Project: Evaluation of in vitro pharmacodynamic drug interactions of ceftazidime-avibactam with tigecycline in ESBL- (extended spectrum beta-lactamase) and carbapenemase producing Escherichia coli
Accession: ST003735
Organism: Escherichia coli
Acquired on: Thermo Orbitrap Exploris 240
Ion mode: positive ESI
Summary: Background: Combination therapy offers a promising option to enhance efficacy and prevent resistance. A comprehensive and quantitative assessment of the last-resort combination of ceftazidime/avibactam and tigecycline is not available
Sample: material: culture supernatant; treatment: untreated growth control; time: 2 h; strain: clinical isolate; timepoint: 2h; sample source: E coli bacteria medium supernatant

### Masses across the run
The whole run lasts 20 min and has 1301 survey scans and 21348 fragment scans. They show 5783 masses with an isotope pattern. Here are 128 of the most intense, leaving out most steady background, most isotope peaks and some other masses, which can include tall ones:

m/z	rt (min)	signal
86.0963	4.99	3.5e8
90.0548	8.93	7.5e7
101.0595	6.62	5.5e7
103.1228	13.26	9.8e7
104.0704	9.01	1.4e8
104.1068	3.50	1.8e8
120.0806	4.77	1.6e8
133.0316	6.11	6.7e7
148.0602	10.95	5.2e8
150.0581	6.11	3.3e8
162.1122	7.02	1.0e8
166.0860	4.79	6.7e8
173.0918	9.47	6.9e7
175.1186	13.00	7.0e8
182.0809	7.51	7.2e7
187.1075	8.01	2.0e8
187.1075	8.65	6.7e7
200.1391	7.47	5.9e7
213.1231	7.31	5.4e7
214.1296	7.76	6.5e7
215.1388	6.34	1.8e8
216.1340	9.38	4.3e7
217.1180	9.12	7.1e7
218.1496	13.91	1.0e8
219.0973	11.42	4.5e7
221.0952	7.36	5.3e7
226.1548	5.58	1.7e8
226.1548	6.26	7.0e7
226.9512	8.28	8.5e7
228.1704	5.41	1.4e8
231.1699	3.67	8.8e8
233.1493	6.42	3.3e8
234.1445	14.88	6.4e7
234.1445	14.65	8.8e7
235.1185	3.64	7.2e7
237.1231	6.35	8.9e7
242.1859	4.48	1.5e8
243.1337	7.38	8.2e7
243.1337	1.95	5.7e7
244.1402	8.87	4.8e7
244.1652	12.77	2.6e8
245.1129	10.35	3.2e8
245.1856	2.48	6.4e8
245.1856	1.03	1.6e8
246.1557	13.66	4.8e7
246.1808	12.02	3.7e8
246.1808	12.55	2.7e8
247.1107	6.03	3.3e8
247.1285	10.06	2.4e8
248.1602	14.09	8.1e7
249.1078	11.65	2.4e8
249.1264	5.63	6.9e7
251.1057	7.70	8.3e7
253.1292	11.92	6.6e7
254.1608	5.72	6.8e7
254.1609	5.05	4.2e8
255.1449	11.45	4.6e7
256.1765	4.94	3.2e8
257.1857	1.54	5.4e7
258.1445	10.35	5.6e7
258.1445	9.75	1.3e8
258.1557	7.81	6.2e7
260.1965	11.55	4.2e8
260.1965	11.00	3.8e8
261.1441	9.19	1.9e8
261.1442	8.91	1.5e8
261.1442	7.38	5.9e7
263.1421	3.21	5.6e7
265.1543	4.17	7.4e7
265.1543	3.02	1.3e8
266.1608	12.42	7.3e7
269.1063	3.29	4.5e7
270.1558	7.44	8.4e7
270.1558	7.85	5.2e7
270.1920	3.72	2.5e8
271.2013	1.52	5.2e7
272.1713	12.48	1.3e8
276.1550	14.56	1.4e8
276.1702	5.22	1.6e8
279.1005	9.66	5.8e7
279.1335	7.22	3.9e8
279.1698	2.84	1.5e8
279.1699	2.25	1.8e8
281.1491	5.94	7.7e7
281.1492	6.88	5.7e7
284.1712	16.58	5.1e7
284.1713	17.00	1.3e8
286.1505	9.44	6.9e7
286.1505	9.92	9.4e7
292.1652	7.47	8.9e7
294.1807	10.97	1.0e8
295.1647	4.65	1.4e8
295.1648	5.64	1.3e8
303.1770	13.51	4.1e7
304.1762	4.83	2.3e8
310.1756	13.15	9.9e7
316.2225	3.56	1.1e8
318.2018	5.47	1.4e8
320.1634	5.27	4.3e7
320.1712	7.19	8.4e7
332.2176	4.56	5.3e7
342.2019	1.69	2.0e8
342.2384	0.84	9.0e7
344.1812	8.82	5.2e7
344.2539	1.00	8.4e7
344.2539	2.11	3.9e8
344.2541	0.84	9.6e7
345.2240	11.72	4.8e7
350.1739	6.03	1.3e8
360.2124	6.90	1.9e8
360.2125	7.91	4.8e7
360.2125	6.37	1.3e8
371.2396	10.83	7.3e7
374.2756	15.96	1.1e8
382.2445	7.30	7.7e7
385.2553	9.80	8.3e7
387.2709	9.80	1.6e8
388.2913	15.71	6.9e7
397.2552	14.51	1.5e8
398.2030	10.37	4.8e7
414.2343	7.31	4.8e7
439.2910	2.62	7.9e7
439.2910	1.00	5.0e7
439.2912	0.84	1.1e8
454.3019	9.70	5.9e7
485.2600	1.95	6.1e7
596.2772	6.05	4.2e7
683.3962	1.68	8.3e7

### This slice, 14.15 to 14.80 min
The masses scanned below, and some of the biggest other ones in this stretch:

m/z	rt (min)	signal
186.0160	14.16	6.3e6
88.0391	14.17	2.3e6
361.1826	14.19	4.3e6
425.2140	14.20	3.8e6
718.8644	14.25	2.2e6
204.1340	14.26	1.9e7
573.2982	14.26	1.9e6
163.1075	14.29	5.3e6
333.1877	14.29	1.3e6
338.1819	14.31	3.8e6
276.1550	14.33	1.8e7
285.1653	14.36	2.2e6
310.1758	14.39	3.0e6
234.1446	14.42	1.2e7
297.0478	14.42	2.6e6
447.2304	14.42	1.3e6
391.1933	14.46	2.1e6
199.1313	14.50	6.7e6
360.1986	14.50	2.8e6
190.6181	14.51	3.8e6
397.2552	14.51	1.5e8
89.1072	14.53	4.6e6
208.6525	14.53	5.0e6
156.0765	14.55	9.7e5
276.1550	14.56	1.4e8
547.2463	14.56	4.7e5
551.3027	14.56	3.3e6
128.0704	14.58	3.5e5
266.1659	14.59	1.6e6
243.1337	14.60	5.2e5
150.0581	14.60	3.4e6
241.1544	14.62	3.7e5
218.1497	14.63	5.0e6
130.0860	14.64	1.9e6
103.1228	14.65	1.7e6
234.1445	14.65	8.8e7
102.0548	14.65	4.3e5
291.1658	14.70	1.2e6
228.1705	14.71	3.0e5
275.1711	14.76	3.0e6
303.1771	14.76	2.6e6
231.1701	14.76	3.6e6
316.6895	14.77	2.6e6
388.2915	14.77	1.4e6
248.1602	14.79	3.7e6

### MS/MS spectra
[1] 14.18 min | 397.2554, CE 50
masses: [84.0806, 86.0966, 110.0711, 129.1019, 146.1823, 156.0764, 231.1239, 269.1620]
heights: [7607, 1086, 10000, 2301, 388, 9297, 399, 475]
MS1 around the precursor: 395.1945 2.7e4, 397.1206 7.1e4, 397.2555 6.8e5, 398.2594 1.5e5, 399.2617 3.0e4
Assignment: Tentatively CC(C)CC(NC(=O)C(Cc1cnc[nH]1)NC(=O)C(N)CCCCN)C(=O)O or a related isomer (C18H32N6O4, [M+H]+). Confidence 0.53. Likely class: Polypeptides.
Annotated peaks: 84.0806 C5H10N+; 86.0966 C5H12N+; 110.0711 C5H8N3+; 129.1019 C6H13N2O+; 156.0764 C6H10N3O2+

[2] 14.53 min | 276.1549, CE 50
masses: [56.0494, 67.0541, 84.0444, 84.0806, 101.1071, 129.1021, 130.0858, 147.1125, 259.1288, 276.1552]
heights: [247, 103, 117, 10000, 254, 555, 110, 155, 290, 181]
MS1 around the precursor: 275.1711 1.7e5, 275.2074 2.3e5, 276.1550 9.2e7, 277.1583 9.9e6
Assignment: Composition C11H22N3O5+; not identified further. Confidence 1.00. Likely class: Carboxylic acids and derivatives.
Annotated peaks: 84.0806 C5H10N+; 129.1021 C6H13N2O+; 276.1552 precursor

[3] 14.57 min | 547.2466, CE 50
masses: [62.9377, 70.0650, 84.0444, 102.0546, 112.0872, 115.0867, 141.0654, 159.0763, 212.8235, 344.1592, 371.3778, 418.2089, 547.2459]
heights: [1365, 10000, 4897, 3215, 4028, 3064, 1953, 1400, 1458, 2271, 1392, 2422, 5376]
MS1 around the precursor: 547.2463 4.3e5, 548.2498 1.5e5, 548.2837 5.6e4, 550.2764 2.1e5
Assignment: Likely formula C20H34N8O10 ([M+H]+, ion C20H35N8O10+). Confidence 0.92.
Annotated peaks: 70.0650 C4H8N+; 84.0444 C4H6NO+; 102.0546 C4H8NO2+; 112.0872 C5H10N3+; 115.0867 C5H11N2O+; 141.0654 C6H9N2O2+; 159.0763 C6H11N2O3+; 547.2459 precursor

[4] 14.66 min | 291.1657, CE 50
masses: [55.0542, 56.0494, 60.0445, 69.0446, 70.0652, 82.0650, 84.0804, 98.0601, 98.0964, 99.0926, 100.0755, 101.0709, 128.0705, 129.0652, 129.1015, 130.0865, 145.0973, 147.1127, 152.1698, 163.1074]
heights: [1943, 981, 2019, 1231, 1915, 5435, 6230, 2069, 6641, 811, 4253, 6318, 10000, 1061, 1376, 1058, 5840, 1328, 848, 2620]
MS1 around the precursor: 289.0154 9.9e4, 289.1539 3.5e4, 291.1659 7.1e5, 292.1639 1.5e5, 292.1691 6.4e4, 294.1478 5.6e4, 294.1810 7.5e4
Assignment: Likely formula C11H22N4O5 ([M+H]+, ion C11H23N4O5+). Confidence 0.80. Likely class: Carboxylic acids and derivatives.
Annotated peaks: 55.0542 C4H7+; 56.0494 C3H6N+; 60.0445 C2H6NO+; 69.0446 C3H5N2+; 70.0652 C4H8N+; 82.0650 C5H8N+; 84.0804 C5H10N+; 98.0601 C5H8NO+; 98.0964 C6H12N+; 100.0755 C5H10NO+; 101.0709 C4H9N2O+; 128.0705 C6H10NO2+; 129.0652 C5H9N2O2+; 129.1015 C6H13N2O+; 130.0865 C6H12NO2+; 145.0973 C6H13N2O2+; 147.1127 C6H15N2O2+; 163.1074 C6H15N2O3+

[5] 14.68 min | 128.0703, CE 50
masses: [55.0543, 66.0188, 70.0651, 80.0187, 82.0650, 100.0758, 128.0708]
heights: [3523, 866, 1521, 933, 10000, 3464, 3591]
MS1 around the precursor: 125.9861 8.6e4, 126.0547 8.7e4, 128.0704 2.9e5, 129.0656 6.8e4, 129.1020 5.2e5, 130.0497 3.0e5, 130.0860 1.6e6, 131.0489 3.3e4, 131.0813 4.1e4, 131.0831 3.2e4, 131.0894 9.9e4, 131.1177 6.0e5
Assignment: Composition C6H10NO2+; not identified further. Confidence 1.00.
Annotated peaks: 55.0543 C4H7+ loss of C2H3NO2; 70.0651 C4H8N+ loss of C2H2O2; 82.0650 C5H8N+ loss of CH2O2; 100.0758 C5H10NO+ loss of CO; 128.0708 precursor

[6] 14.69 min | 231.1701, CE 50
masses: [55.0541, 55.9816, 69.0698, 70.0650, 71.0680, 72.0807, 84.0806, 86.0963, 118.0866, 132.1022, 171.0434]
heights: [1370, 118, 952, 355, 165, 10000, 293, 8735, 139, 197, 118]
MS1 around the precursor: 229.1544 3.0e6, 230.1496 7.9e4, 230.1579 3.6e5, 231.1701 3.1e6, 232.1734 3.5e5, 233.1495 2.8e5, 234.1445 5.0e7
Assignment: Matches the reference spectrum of ValylIsoleucine. Formula C11H22N2O3, ion [M+H]+, structure CCC(C)C(NC(=O)C(N)C(C)C)C(=O)O. A positional isomer or stereoisomer could give the same spectrum. Compound class: Organic acids and derivatives > Carboxylic acids and derivatives.
Annotated peaks: 55.0541 C4H7+; 70.0650 C4H8N+; 72.0807 C4H10N+; 84.0806 C5H10N+; 86.0963 C5H12N+; 132.1022 C6H14NO2+ loss of C5H9NO

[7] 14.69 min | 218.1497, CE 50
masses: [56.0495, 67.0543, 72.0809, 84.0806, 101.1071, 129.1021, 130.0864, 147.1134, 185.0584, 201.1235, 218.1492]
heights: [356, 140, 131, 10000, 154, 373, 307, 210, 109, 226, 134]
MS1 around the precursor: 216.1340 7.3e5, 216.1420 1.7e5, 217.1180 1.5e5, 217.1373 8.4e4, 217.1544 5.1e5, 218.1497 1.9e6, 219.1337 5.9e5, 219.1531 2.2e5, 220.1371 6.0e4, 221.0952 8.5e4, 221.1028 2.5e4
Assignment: Composition C9H20N3O3+; not identified further. Confidence 1.00. Likely class: Carboxylic acids and derivatives.
Annotated peaks: 84.0806 C5H10N+; 218.1492 precursor

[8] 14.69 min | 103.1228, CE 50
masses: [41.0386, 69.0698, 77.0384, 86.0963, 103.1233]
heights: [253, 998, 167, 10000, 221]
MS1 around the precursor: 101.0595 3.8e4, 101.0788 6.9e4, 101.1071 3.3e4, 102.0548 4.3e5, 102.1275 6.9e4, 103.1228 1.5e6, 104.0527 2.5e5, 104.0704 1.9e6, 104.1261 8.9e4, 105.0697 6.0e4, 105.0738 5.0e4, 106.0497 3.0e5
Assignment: [M+H]+ of C5H14N2: Cadaverine, NCCCCCN. Confidence 0.91. Likely class: Organonitrogen compounds.
Annotated peaks: 86.0963 C5H12N+ loss of NH3; 103.1233 precursor
Possible structures for C5H14N2 [M+H]+ (probability): Cadaverine, NCCCCCN (91%); something else (9%)

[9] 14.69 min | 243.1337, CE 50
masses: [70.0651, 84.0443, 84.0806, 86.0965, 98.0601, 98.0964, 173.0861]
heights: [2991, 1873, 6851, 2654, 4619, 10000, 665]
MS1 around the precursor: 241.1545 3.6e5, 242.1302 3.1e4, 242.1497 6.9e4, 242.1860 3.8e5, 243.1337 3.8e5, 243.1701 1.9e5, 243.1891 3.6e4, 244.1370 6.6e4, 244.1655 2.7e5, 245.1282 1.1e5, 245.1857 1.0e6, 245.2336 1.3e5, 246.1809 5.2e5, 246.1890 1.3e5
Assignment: Composition C11H19N2O4+; not identified further. Confidence 0.99.
Annotated peaks: 70.0651 C4H8N+; 84.0443 C4H6NO+; 84.0806 C5H10N+; 86.0965 C5H12N+; 98.0601 C5H8NO+; 98.0964 C6H12N+

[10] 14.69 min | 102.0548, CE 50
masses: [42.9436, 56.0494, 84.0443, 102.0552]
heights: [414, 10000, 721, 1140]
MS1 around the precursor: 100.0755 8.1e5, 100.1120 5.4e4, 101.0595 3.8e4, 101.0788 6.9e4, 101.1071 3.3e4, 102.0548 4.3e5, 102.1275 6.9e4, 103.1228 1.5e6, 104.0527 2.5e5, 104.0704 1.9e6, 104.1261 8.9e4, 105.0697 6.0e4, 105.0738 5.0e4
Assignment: Composition C4H8NO2+; not identified further. Possibly formed in the source. Confidence 1.00.
Annotated peaks: 56.0494 C3H6N+ loss of CH2O2; 84.0443 C4H6NO+ loss of H2O; 102.0552 precursor

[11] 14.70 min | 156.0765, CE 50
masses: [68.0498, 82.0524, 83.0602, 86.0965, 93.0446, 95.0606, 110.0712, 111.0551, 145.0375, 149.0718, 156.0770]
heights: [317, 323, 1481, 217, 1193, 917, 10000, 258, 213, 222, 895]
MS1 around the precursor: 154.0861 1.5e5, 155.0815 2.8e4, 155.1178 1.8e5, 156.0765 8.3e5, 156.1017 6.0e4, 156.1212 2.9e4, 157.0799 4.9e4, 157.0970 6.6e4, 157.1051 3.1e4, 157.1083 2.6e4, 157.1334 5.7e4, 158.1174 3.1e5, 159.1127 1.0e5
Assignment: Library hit: histidine; C6H9N3O2; [M+H]+; c1nc[nH]c1CC(N)C(=O)O. (Carboxylic acids and derivatives).
Annotated peaks: 68.0498 C4H6N+ loss of C2H4N2O2; 83.0602 C4H7N2+ loss of C2H3NO2; 93.0446 C5H5N2+ loss of CH5NO2; 95.0606 C5H7N2+ loss of CH3NO2; 110.0712 C5H8N3+ histidine immonium; 111.0551 C5H7N2O+ loss of CH3NO; 156.0770 precursor

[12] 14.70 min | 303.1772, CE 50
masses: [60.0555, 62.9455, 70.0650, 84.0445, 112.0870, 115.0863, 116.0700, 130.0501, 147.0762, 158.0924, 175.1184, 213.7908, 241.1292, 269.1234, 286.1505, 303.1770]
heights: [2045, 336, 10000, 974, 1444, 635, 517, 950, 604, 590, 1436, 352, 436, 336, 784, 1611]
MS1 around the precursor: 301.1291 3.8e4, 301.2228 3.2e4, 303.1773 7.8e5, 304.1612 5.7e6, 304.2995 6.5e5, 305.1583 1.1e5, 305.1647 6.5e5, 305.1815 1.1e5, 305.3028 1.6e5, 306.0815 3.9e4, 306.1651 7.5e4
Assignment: Composition C11H23N6O4+; not identified further. Confidence 0.99.
Annotated peaks: 70.0650 C4H8N+; 84.0445 C4H6NO+; 112.0870 C5H10N3+; 115.0863 C5H11N2O+; 116.0700 C5H10NO2+; 130.0501 C5H8NO3+; 147.0762 C5H11N2O3+; 158.0924 C6H12N3O2+; 175.1184 C6H15N4O2+; 241.1292 C10H17N4O3+ loss of CH6N2O; 286.1505 C11H20N5O4+ loss of NH3; 303.1770 precursor

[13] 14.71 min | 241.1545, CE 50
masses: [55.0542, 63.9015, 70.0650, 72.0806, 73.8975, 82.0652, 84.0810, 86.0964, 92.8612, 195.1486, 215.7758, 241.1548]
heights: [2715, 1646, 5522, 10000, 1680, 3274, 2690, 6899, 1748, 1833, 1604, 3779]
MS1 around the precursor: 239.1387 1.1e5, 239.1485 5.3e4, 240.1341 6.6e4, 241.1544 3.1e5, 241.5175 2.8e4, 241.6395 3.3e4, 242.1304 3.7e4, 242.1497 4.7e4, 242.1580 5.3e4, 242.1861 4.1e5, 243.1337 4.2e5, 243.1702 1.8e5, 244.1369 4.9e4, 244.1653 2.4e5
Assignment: Composition C12H21N2O3+; not identified further. Confidence 1.00. Likely class: Carboxylic acids and derivatives.
Annotated peaks: 55.0542 C4H7+; 70.0650 C4H8N+; 72.0806 C4H10N+; 82.0652 C5H8N+; 84.0810 C5H10N+; 86.0964 C5H12N+; 195.1486 C11H19N2O+ loss of CH2O2; 241.1548 precursor

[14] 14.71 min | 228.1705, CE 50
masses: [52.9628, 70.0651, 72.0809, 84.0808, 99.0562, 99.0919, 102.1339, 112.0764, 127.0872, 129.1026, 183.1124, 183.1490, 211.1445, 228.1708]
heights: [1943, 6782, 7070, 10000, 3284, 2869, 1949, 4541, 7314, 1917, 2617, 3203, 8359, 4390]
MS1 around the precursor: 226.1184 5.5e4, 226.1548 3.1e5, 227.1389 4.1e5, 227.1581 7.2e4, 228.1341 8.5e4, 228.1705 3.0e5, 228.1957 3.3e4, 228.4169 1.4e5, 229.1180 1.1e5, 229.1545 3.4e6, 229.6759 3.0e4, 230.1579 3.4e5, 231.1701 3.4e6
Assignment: Composition C11H22N3O2+; not identified further. Confidence 0.97.
Annotated peaks: 70.0651 C4H8N+; 72.0809 C4H10N+; 84.0808 C5H10N+; 99.0919 C5H11N2+; 112.0764 C6H10NO+; 127.0872 C6H11N2O+; 129.1026 C6H13N2O+ loss of C5H9NO; 183.1124 C9H15N2O2+ loss of C2H7N; 183.1490 C10H19N2O+ loss of CH3NO; 211.1445 C11H19N2O2+ loss of NH3; 228.1708 precursor

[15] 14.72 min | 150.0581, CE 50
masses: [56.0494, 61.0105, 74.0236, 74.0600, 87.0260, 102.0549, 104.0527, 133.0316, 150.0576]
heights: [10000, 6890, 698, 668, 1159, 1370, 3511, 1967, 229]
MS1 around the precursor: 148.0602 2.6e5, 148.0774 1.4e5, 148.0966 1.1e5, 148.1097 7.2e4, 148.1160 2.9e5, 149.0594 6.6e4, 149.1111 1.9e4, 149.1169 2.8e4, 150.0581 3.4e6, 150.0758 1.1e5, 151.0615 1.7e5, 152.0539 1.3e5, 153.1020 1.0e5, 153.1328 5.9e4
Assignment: Putatively Methionine (C5H11NO2S, [M+H]+): CSCCC(N)C(=O)O. Compound class: Carboxylic acids and derivatives.
Annotated peaks: 56.0494 C3H6N+ loss of C2H6O2S; 61.0105 C2H5S+ loss of C3H7NO2; 74.0236 C2H4NO2+ loss of C3H8S; 74.0600 C3H8NO+ loss of C2H4OS; 87.0260 C4H7S+ loss of CH5NO2; 102.0549 C4H8NO2+ loss of CH4S; 104.0527 C4H10NS+ loss of CH2O2; 133.0316 C5H9O2S+ loss of NH3; 150.0576 precursor

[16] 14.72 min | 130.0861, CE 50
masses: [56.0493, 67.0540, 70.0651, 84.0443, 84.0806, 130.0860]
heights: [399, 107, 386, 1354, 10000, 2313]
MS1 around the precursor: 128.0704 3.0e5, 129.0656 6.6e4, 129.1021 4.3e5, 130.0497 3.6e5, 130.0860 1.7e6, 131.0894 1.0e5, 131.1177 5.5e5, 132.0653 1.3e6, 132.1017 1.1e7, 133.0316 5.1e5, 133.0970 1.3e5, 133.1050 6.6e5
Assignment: Composition C6H12NO2+; not identified further. Confidence 1.00. Likely class: Carboxylic acids and derivatives. Possibly formed in the source.
Annotated peaks: 84.0443 C4H6NO+ loss of C2H6O; 84.0806 C5H10N+ loss of CH2O2; 130.0860 precursor

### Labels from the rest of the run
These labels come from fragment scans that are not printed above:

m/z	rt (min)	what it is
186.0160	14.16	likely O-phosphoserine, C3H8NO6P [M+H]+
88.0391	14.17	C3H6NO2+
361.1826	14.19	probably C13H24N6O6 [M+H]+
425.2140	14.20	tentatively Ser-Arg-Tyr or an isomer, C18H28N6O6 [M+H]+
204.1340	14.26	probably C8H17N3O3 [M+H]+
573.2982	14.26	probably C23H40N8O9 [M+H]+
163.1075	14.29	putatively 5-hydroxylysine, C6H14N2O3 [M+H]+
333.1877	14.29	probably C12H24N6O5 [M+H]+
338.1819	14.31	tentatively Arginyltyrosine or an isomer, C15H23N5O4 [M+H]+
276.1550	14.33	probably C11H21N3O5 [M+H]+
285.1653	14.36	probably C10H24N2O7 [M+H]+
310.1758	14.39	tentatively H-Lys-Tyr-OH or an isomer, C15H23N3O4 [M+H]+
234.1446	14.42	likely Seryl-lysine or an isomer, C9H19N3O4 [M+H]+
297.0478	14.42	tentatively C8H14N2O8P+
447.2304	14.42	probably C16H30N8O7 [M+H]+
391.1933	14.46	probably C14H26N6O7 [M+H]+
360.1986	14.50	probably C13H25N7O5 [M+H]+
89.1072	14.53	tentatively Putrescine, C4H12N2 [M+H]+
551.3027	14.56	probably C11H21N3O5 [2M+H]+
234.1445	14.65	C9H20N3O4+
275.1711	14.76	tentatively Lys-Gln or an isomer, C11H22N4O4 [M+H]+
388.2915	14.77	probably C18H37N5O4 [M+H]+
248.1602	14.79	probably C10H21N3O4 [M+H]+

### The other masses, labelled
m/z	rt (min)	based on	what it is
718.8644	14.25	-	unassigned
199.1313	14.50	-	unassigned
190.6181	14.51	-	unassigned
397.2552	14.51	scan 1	tentatively CC(C)CC(NC(=O)C(Cc1cnc[nH]1)NC(=O)C(N)CCCCN)C(=O)O or an isomer, C18H32N6O4 [M+H]+
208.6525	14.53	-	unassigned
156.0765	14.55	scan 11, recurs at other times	putatively histidine, C6H9N3O2 [M+H]+ (perhaps background, or a peak's tail)
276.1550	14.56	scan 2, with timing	probably [M+H]+ of the molecule that gives 551.3027 (C11H21N3O5)
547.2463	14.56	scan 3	probably C20H34N8O10 [M+H]+
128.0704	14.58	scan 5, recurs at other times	C6H10NO2+ (perhaps background, or a peak's tail)
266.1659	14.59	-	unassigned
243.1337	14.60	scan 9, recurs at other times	C11H19N2O4+ (perhaps background, or a peak's tail)
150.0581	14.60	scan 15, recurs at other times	putatively Methionine, C5H11NO2S [M+H]+ (perhaps background, or a peak's tail)
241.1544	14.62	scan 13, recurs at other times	C12H21N2O3+ (perhaps background, or a peak's tail)
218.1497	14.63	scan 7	C9H20N3O3+
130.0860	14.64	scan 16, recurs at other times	C6H12NO2+ (perhaps background, or a peak's tail)
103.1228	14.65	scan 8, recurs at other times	Cadaverine, C5H14N2 [M+H]+ (perhaps background, or a peak's tail)
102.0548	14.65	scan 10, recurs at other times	C4H8NO2+ (perhaps background, or a peak's tail)
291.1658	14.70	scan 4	probably C11H22N4O5 [M+H]+
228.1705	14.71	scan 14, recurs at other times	C11H22N3O2+ (perhaps background, or a peak's tail)
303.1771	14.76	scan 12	C11H23N6O4+
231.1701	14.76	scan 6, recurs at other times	putatively ValylIsoleucine or an isomer, C11H22N2O3 [M+H]+ (perhaps background, or a peak's tail)
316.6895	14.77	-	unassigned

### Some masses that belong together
- At 14.56 min, 2 masses probably come from one molecule, C11H21N3O5: 551.3027 [2M+H]+ and 276.1550 [M+H]+.